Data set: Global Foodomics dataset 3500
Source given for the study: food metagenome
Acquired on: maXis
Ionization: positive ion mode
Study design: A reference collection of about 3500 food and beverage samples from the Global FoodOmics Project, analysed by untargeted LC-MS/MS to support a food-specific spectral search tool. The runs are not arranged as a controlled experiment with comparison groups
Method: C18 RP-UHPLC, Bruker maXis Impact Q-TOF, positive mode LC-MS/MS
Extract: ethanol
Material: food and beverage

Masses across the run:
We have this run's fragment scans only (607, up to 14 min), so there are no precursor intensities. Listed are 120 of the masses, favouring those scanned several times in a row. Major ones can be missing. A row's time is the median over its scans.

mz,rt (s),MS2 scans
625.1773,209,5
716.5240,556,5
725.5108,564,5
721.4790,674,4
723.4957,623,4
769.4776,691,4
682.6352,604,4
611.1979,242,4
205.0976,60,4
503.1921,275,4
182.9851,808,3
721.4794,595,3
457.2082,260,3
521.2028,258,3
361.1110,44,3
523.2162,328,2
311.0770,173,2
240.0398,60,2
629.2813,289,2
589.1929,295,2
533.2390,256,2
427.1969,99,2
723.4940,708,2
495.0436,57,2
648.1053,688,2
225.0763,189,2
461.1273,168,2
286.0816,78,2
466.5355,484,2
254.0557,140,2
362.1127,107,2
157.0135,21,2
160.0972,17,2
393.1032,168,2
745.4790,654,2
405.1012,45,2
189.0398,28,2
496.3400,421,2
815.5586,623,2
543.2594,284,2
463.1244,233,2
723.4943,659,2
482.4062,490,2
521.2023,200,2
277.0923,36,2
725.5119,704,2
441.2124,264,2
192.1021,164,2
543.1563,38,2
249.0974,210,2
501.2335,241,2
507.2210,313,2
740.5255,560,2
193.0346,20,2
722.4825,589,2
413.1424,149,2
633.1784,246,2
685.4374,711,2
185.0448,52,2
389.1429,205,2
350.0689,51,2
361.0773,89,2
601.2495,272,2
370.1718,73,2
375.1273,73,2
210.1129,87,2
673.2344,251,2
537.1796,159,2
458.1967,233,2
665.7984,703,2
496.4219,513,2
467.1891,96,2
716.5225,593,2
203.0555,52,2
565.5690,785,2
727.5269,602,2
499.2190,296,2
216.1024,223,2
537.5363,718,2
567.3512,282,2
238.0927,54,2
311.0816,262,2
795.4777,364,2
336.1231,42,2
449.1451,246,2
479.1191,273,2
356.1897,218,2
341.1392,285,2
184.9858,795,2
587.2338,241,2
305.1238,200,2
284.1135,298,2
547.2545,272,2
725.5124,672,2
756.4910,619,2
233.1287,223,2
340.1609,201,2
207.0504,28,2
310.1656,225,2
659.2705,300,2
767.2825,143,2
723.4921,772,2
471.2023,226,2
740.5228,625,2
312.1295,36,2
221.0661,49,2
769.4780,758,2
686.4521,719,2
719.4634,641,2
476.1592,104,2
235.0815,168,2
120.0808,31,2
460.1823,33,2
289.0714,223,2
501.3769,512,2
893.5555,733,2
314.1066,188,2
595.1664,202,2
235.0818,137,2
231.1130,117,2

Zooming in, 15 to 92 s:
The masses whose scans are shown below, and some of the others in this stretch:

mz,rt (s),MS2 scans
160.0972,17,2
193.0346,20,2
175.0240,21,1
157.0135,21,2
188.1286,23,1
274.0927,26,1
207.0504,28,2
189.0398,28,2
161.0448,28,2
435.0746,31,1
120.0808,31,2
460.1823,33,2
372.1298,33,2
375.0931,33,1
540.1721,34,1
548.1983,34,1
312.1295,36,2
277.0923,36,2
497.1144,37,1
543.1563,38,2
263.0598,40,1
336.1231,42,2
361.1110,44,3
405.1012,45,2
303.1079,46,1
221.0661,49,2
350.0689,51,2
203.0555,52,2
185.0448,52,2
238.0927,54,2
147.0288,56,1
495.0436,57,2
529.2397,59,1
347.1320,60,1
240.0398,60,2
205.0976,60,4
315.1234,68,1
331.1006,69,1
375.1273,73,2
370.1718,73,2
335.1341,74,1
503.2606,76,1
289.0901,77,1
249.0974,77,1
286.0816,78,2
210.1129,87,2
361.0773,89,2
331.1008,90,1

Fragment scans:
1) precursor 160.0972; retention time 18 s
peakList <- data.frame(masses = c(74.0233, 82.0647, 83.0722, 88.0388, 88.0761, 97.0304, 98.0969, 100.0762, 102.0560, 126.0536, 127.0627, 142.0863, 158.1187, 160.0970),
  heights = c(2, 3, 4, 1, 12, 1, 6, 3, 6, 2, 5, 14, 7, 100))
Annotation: The ion is C7H14NO3+.
Peaks:
m/z 74.0233 C2H4NO2+ (loss of C5H10O)
m/z 82.0647 C5H8N+ (loss of C2H6O3)
m/z 88.0388 C3H6NO2+ (loss of C4H8O)
m/z 88.0761 C4H10NO+ (loss of C3H4O2)
m/z 98.0969 C6H12N+ (loss of CH2O3)
m/z 100.0762 C5H10NO+ (loss of C2H4O2)
m/z 102.0560 C4H8NO2+ (loss of C3H6O)
m/z 142.0863 C7H12NO2+ (loss of H2O)
m/z 160.0970 C7H14NO3+ precursor
Possible structures (probability):
4-hydroxy-1,1-dimethyl-3-pyrrolidin-1-iumcarboxylic acid, C[N+]1(C)CC(O)C(C(=O)O)C1 as [M]+, p=0.06
3-hydroxy-1,1-dimethylpyrrolidin-1-ium-2-carboxylate, C[N+]1(C)CCC(O)C1C(=O)[O-] as [M+H]+, p=0.04
not listed, p=0.90

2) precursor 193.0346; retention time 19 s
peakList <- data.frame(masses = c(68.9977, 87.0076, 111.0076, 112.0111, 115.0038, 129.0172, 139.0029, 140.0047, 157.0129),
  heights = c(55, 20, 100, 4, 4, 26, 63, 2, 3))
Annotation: [M+H]+ of Citric acid (C6H8O7); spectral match. O=C(O)CC(O)(CC(=O)O)C(=O)O.
Peaks:
m/z 68.9977 C3HO2+
m/z 87.0076 C3H3O3+
m/z 111.0076 C5H3O3+

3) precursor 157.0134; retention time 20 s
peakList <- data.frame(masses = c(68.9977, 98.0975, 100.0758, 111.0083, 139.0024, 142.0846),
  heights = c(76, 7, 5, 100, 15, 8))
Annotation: Elutes with scan 2, and together they fit one molecule, C6H8O7, as [M+H]+ there and [M+H-2H2O]+ here. The ion is then C6H5O5+.
Peaks:
m/z 68.9977 C3HO2+ (loss of C3H4O3)
m/z 111.0083 C5H3O3+ (loss of CH2O2)

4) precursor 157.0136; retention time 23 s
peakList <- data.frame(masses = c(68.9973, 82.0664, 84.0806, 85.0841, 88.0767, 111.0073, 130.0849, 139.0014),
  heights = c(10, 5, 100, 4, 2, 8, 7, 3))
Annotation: Appears at about the same time as scan 2, and the two masses fit one molecule, C6H8O7, as [M+H]+ there and [M+H-2H2O]+ here. Going by this scan only: Low-mass fragments fit 111.0073 C5H3O3+.

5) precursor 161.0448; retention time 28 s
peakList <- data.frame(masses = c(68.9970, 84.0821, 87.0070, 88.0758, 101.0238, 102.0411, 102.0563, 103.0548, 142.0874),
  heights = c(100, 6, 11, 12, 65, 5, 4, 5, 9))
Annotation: Likely formula C6H8O5 ([M+H]+, ion C6H9O5+).
Peaks:
m/z 68.9970 C3HO2+ (loss of C3H8O3)
m/z 87.0070 C3H3O3+ (loss of C3H6O2)
m/z 101.0238 C4H5O3+ (loss of C2H4O2)
Possible structures for C6H8O5 [M+H]+ (probability):
Dimethyl 2-oxosuccinate, COC(=O)CC(=O)C(=O)OC, p=0.17
5-methoxy-3,5-dioxopentanoic acid, COC(=O)CC(=O)CC(=O)O, p=0.05
3-O-acetyl 1-O-methyl propanedioate, COC(=O)CC(=O)OC(C)=O, p=0.04
not listed, p=0.74

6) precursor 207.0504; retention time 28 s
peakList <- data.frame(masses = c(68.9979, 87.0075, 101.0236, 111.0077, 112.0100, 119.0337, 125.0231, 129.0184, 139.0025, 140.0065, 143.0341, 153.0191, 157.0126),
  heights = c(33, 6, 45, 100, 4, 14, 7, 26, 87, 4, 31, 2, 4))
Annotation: Level 3: related to the [M+H]+ ion of Citric acid, O=C(O)CC(O)(CC(=O)O)C(=O)O, with +CH2 (+14.0157 Da). (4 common, 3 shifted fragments) Ion C7H11O7+, neutral C7H10O7. The link is tentative.
Peaks:
m/z 68.9979 C3HO2+
m/z 87.0075 C3H3O3+
m/z 101.0236 C4H5O3+
m/z 111.0077 C5H3O3+
m/z 125.0231 C6H5O3+
m/z 129.0184 C5H5O4+ (loss of C2H6O3)
m/z 143.0341 C6H7O4+ (loss of CH2O2 + H2O)
m/z 153.0191 C7H5O4+ (loss of 3 H2O)
m/z 157.0126 C6H5O5+

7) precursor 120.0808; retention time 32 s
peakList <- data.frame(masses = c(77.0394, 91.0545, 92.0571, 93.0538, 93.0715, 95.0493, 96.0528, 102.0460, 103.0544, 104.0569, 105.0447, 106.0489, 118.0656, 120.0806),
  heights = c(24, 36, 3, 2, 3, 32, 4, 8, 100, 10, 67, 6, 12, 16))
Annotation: The ion is C8H10N+.
Peaks:
m/z 77.0394 C6H5+ (loss of C2H5N)
m/z 91.0545 C7H7+ (loss of CH3N)
m/z 103.0544 C8H7+ (loss of NH3)
m/z 120.0806 C8H10N+ precursor

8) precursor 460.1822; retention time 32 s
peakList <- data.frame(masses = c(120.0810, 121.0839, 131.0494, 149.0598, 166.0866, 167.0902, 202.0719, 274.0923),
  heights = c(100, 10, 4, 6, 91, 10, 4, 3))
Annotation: The ion is C20H30NO11+. Likely class: Carboxylic acids and derivatives.
Peaks:
m/z 120.0810 C8H10N+
m/z 149.0598 C9H9O2+
m/z 166.0866 C9H12NO2+

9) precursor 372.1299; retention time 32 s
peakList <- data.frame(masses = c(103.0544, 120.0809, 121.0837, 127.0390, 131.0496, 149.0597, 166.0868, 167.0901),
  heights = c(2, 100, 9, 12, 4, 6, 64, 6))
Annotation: The ion is C16H22NO9+.
Peaks:
m/z 120.0809 C8H10N+
m/z 127.0390 C6H7O3+
m/z 131.0496 C9H7O+
m/z 149.0597 C9H9O2+
m/z 166.0868 C9H12NO2+

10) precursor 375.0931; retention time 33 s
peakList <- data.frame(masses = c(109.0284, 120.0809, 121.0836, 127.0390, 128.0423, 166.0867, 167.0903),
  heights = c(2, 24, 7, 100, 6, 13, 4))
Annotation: Low-mass fragments fit 166.0867 C9H12NO2+, 127.0390 C6H7O3+, 120.0809 C8H10N+. Commonly read as 120.0809 (phenylalanine immonium), though other structures fit.

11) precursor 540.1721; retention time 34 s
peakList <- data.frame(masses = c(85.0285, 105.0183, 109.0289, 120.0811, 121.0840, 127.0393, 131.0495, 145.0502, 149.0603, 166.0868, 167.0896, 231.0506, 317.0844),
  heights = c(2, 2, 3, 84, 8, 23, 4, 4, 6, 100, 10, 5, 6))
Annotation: Low-mass fragments fit 166.0868 C9H12NO2+, 127.0393 C6H7O3+, 120.0811 C8H10N+. Commonly read as 120.0811 (phenylalanine immonium), though other structures fit.

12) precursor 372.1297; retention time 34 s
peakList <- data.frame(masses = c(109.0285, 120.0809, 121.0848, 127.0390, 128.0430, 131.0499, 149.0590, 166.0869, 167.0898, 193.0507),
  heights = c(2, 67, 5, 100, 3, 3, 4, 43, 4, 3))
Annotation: Likely formula C16H21NO9 ([M+H]+, ion C16H22NO9+). Likely class: Carboxylic acids and derivatives.
Peaks:
m/z 120.0809 C8H10N+
m/z 127.0390 C6H7O3+
m/z 149.0590 C9H9O2+
m/z 166.0869 C9H12NO2+
Possible structures for C16H21NO9 [M+H]+ (probability):
O=C(NC(Cc1ccccc1)C(=O)O)OC1OC(CO)C(O)C(O)C1O, p=0.13
not listed, p=0.87

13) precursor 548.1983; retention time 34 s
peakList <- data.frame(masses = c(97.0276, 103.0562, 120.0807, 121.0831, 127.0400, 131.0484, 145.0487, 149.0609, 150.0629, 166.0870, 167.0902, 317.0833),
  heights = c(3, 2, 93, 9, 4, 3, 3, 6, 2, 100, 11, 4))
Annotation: Best ion formula, uncertain: C23H34NO14+.
Peaks:
m/z 120.0807 C8H10N+
m/z 127.0400 C6H7O3+
m/z 166.0870 C9H12NO2+

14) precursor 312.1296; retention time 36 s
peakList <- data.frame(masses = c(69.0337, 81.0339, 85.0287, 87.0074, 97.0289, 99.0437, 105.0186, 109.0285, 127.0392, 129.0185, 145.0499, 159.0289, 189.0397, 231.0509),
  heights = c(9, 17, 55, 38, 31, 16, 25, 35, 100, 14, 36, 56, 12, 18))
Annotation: Likely formula C11H18O9 ([M+NH4]+, ion C11H22NO9+).
Peaks:
m/z 69.0337 C4H5O+
m/z 81.0339 C5H5O+
m/z 85.0287 C4H5O2+
m/z 87.0074 C3H3O3+
m/z 97.0289 C5H5O2+
m/z 99.0437 C5H7O2+
m/z 105.0186 C3H5O4+
m/z 109.0285 C6H5O2+
m/z 127.0392 C6H7O3+
m/z 129.0185 C5H5O4+
m/z 145.0499 C6H9O4+
m/z 159.0289 C6H7O5+
m/z 231.0509 C9H11O7+
Possible structures for C11H18O9 [M+NH4]+ (probability):
CCOC1OC(COC(=O)CC(=O)O)C(O)C(O)C1O (in silico), p=0.19
not listed, p=0.81

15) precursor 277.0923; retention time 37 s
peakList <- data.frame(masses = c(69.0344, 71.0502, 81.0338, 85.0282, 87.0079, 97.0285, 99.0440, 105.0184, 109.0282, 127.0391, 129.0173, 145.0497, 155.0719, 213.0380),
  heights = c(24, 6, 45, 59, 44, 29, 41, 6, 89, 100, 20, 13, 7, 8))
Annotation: Elutes with scan 14, and the two masses fit one molecule, C11H18O9, as [M+NH4]+ there and [M+H-H2O]+ here. That would make the ion C11H17O8+.
Peaks:
m/z 69.0344 C4H5O+
m/z 71.0502 C4H7O+
m/z 81.0338 C5H5O+
m/z 85.0282 C4H5O2+
m/z 87.0079 C3H3O3+
m/z 97.0285 C5H5O2+
m/z 99.0440 C5H7O2+
m/z 105.0184 C3H5O4+
m/z 109.0282 C6H5O2+
m/z 127.0391 C6H7O3+
m/z 145.0497 C6H9O4+

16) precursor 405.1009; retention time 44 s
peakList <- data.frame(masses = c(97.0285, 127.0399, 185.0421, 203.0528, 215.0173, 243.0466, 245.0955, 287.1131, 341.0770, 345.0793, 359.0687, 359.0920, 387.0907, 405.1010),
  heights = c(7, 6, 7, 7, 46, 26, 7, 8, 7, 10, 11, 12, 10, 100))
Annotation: Precursor loses H2O to 387.0907, C2H4O2 to 345.0793, C6H10O5 to 243.0466. Low-mass fragments fit 97.0285 C5H5O2+.

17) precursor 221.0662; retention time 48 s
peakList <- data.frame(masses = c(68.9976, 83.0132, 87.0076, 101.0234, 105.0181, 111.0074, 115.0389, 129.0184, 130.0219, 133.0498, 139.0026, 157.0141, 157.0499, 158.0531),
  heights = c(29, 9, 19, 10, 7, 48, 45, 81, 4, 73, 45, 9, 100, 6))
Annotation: Likely formula C8H12O7 ([M+H]+, ion C8H13O7+).
Peaks:
m/z 68.9976 C3HO2+
m/z 83.0132 C4H3O2+
m/z 87.0076 C3H3O3+
m/z 101.0234 C4H5O3+
m/z 105.0181 C3H5O4+
m/z 111.0074 C5H3O3+
m/z 115.0389 C5H7O3+
m/z 129.0184 C5H5O4+ (loss of C3H8O3)
m/z 133.0498 C5H9O4+ (loss of C3H4O3)
m/z 157.0141 C6H5O5+
m/z 157.0499 C7H9O4+ (loss of CH2O2 + H2O)
Possible structures for C8H12O7 [M+H]+ (probability):
2-(2-ethoxy-2-oxoethyl)-2-hydroxybutanedioic acid, CCOC(=O)CC(O)(CC(=O)O)C(=O)O, p=0.12
not listed, p=0.88

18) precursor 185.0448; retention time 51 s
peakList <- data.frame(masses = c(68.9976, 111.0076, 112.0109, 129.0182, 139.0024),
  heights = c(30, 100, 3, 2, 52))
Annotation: Elutes with scan 17, and the two masses fit one molecule, C8H12O7, as [M+H]+ there and [M+H-2H2O]+ here. So this ion is probably C8H9O5+.
Peaks:
m/z 68.9976 C3HO2+
m/z 111.0076 C5H3O3+ (loss of C3H6O2)

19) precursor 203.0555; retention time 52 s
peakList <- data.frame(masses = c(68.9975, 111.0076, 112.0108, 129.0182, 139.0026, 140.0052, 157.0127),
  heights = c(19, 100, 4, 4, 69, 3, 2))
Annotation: Elutes with scan 17, and the two masses fit one molecule, C8H12O7, as [M+H]+ there and [M+H-H2O]+ here. The ion is then C8H11O6+.
Peaks:
m/z 68.9975 C3HO2+
m/z 111.0076 C5H3O3+ (loss of C3H8O3)
m/z 129.0182 C5H5O4+ (loss of C3H6O2)

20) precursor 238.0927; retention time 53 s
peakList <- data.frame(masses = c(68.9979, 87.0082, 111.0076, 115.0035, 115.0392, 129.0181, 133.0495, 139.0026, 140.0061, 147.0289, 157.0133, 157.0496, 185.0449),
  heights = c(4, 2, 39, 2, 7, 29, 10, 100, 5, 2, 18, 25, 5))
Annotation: Elutes with scan 17, and the two masses fit one molecule, C8H12O7, as [M+H]+ there and [M+NH4]+ here. The ion is then C8H16NO7+.
Peaks:
m/z 111.0076 C5H3O3+
m/z 115.0392 C5H7O3+
m/z 129.0181 C5H5O4+
m/z 133.0495 C5H9O4+
m/z 157.0133 C6H5O5+
m/z 157.0496 C7H9O4+
m/z 185.0449 C8H9O5+ (loss of 2 H2O + NH3)
Possible structures for C8H12O7 [M+NH4]+ (probability):
2-(2-ethoxy-2-oxoethyl)-2-hydroxybutanedioic acid, CCOC(=O)CC(O)(CC(=O)O)C(=O)O, p=0.24
3-ethoxycarbonyl-3-hydroxypentanedioic acid, CCOC(=O)C(O)(CC(=O)O)CC(=O)O, p=0.06
not listed, p=0.70

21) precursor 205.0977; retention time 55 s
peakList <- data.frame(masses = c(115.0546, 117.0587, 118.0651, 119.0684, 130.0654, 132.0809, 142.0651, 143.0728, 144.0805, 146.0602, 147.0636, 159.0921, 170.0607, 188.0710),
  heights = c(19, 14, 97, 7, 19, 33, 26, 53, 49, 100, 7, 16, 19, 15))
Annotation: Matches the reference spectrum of Tryptophan. Formula C11H12N2O2, ion [M+H]+, structure NC(Cc1c[nH]c2ccccc12)C(=O)O. A positional isomer or stereoisomer could give the same spectrum.
Peaks:
m/z 115.0546 C9H7+ (loss of C2H6N2O2)
m/z 118.0651 C8H8N+ from *c1c[nH]c2ccccc12
m/z 130.0654 C9H8N+ indolylmethyl (quinolinium)
m/z 132.0809 C9H10N+ from *Cc1c[nH]c2ccccc12
m/z 142.0651 C10H8N+ (loss of CH5NO2)
m/z 143.0728 C10H9N+•
m/z 144.0805 C10H10N+ (loss of CH3NO2)
m/z 146.0602 C9H8NO+ (loss of C2H5NO)
m/z 159.0921 C10H11N2+ tryptophan immonium
m/z 170.0607 C11H8NO+ (loss of H2O + NH3)
m/z 188.0710 C11H10NO2+ (loss of NH3)

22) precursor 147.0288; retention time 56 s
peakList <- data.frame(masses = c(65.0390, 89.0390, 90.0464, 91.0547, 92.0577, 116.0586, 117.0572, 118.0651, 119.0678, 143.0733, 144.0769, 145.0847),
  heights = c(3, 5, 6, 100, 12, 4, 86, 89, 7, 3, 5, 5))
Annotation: Unknown.

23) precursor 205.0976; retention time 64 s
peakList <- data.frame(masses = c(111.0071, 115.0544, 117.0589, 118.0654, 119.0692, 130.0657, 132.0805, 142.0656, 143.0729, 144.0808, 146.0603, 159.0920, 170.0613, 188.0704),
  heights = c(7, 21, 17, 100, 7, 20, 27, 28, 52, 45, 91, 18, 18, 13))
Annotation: Level 2: Tryptophan | C11H12N2O2 | [M+H]+ | NC(Cc1c[nH]c2ccccc12)C(=O)O Stereochemistry is not determined.
Peaks:
m/z 115.0544 C9H7+ (loss of C2H6N2O2)
m/z 118.0654 C8H8N+ from *c1c[nH]c2ccccc12
m/z 130.0657 C9H8N+ indolylmethyl (quinolinium)
m/z 132.0805 C9H10N+ from *Cc1c[nH]c2ccccc12
m/z 142.0656 C10H8N+ (loss of CH5NO2)
m/z 143.0729 C10H9N+•
m/z 144.0808 C10H10N+ (loss of CH3NO2)
m/z 146.0603 C9H8NO+ (loss of C2H5NO)
m/z 159.0920 C10H11N2+ tryptophan immonium
m/z 188.0704 C11H10NO2+ (loss of NH3)

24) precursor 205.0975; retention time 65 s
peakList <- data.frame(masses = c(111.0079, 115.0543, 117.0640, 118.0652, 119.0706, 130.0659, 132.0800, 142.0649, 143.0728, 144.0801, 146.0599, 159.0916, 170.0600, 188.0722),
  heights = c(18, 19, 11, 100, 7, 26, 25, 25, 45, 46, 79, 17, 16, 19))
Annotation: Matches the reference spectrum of Tryptophan. Formula C11H12N2O2, ion [M+H]+, structure NC(Cc1c[nH]c2ccccc12)C(=O)O.
Peaks:
m/z 115.0543 C9H7+ (loss of C2H6N2O2)
m/z 118.0652 C8H8N+ from *c1c[nH]c2ccccc12
m/z 130.0659 C9H8N+ indolylmethyl (quinolinium)
m/z 132.0800 C9H10N+ from *Cc1c[nH]c2ccccc12
m/z 142.0649 C10H8N+ (loss of CH5NO2)
m/z 143.0728 C10H9N+•
m/z 144.0801 C10H10N+ (loss of CH3NO2)
m/z 146.0599 C9H8NO+ (loss of C2H5NO)
m/z 159.0916 C10H11N2+ tryptophan immonium
m/z 170.0600 C11H8NO+ (loss of H2O + NH3)

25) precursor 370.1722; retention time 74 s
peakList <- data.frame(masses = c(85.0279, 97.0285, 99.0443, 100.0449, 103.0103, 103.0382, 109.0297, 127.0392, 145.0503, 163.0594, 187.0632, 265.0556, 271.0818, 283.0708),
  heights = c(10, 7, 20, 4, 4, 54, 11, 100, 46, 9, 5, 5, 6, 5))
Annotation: Likely formula C14H24O10 ([M+NH4]+, ion C14H28NO10+).
Peaks:
m/z 85.0279 C4H5O2+
m/z 97.0285 C5H5O2+
m/z 99.0443 C5H7O2+
m/z 103.0382 C4H7O3+
m/z 127.0392 C6H7O3+
m/z 145.0503 C6H9O4+
m/z 163.0594 C6H11O5+
m/z 271.0818 C12H15O7+
Possible structures for C14H24O10 [M+NH4]+ (probability):
CCOC1OC(COC(=O)CC(C)(O)CC(=O)O)C(O)C(O)C1O, p=0.23
CCOC1OC(CO)C(OC(=O)CC(C)(O)CC(=O)O)C(O)C1O, p=0.07
not listed, p=0.70

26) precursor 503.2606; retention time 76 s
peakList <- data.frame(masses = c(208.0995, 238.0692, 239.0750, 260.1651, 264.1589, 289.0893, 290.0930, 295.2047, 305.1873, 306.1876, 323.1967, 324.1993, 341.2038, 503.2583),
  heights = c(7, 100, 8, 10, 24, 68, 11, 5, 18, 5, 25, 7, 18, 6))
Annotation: Precursor loses C6H12O6 to 323.1967. Ranked ion formulas (unconfirmed): C24H43N2O5S2+ 0.11.

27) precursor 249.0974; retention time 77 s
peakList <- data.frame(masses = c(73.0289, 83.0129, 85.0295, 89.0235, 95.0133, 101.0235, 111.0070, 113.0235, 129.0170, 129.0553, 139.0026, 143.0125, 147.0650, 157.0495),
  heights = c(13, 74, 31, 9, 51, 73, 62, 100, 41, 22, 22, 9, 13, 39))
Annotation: Likely formula C10H16O7 ([M+H]+, ion C10H17O7+).
Peaks:
m/z 73.0289 C3H5O2+
m/z 83.0129 C4H3O2+
m/z 89.0235 C3H5O3+
m/z 95.0133 C5H3O2+
m/z 101.0235 C4H5O3+
m/z 111.0070 C5H3O3+
m/z 113.0235 C5H5O3+
m/z 129.0553 C6H9O3+
m/z 147.0650 C6H11O4+
m/z 157.0495 C7H9O4+ (loss of C3H8O3)

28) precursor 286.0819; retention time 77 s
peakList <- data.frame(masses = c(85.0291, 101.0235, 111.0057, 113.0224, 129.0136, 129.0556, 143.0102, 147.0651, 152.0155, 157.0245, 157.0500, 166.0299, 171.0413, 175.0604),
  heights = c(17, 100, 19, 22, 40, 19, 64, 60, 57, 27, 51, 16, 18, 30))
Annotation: Low-mass fragments fit 101.0235 C4H5O3+, 85.0291 C4H5O2+.

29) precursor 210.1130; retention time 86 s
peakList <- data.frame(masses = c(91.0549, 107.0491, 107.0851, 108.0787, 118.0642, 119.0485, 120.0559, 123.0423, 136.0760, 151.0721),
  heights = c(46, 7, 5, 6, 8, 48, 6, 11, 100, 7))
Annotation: [M+H]+ of C11H15NO3: Tyrosine ethyl ester, CCOC(=O)C(N)Cc1ccc(O)cc1.
Peaks:
m/z 91.0549 C7H7+ benzyl/tropylium
m/z 107.0491 C7H7O+ hydroxybenzyl
m/z 107.0851 C8H11+
m/z 119.0485 C8H7O+ (loss of C3H9NO2)
m/z 136.0760 C8H10NO+ tyrosine immonium
Possible structures for C11H15NO3 [M+H]+ (probability):
Tyrosine ethyl ester, CCOC(=O)C(N)Cc1ccc(O)cc1, p=0.93
not listed, p=0.07

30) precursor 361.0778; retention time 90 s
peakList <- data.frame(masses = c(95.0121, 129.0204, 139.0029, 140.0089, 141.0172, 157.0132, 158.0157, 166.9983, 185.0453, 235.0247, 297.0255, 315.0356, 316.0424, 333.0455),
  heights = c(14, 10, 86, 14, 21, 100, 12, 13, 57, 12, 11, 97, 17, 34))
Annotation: Precursor loses C2H4 to 333.0455, C2H6O to 315.0356, C6H8O6 to 185.0453. Low-mass fragments fit 95.0121 C5H3O2+. Ranked ion formulas (unconfirmed): C15H13N4O7+ 0.08.

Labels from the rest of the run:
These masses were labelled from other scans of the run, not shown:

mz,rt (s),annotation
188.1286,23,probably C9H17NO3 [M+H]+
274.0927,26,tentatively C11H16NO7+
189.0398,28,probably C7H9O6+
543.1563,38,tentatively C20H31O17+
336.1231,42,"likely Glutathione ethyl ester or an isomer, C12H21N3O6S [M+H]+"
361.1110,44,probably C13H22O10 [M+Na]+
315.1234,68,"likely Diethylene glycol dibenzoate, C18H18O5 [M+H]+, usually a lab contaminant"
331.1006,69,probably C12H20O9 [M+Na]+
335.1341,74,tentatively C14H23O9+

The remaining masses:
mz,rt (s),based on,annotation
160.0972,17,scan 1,C7H14NO3+
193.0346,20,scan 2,"putatively Citric acid, C6H8O7 [M+H]+"
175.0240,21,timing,probably [M+H-H2O]+ of the molecule that gives 193.0346 (putatively Citric acid)
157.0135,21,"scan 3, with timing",probably [M+H-2H2O]+ of the molecule that gives 193.0346 (putatively Citric acid)
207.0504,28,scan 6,probably C7H10O7 [M+H]+
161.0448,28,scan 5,probably C6H8O5 [M+H]+
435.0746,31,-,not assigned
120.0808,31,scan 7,C8H10N+
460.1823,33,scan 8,C20H30NO11+
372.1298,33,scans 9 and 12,probably C16H21NO9 [M+H]+
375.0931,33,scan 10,not assigned
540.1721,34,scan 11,not assigned
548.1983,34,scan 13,tentatively C23H34NO14+
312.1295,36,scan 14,probably C11H18O9 [M+NH4]+
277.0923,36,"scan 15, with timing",probably [M+H-H2O]+ of the molecule that gives 312.1295 (C11H18O9)
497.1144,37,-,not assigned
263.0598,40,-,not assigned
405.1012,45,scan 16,not assigned
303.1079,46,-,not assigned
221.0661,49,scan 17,probably C8H12O7 [M+H]+
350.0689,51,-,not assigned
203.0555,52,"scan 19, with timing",probably [M+H-H2O]+ of the molecule that gives 221.0661 (C8H12O7)
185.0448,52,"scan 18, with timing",probably [M+H-2H2O]+ of the molecule that gives 221.0661 (C8H12O7)
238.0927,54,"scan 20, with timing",probably [M+NH4]+ of the molecule that gives 221.0661 (C8H12O7)
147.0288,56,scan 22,not assigned
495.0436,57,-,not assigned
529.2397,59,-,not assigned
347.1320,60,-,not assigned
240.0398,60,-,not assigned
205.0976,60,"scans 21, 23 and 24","putatively Tryptophan, C11H12N2O2 [M+H]+"
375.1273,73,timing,probably [M+Na]+ of the molecule that gives 370.1718 (C14H24O10)
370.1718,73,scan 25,probably C14H24O10 [M+NH4]+
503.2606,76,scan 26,not assigned
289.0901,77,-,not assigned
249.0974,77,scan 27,probably C10H16O7 [M+H]+
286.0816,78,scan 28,not assigned
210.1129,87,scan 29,"Tyrosine ethyl ester, C11H15NO3 [M+H]+"
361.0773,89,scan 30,not assigned
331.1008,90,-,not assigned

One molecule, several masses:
- At 20 s, 3 masses probably come from one molecule, putatively Citric acid (C6H8O7): 193.0346 [M+H]+, 175.0240 [M+H-H2O]+ and 157.0135 [M+H-2H2O]+.
- At 36 s, 2 masses probably come from one molecule, C11H18O9: 312.1295 [M+NH4]+ and 277.0923 [M+H-H2O]+.
- At 49 s, 4 masses probably come from one molecule, C8H12O7: 221.0661 [M+H]+, 238.0927 [M+NH4]+, 203.0555 [M+H-H2O]+ and 185.0448 [M+H-2H2O]+.
- At 73 s, 2 masses probably come from one molecule, C14H24O10: 370.1718 [M+NH4]+ and 375.1273 [M+Na]+.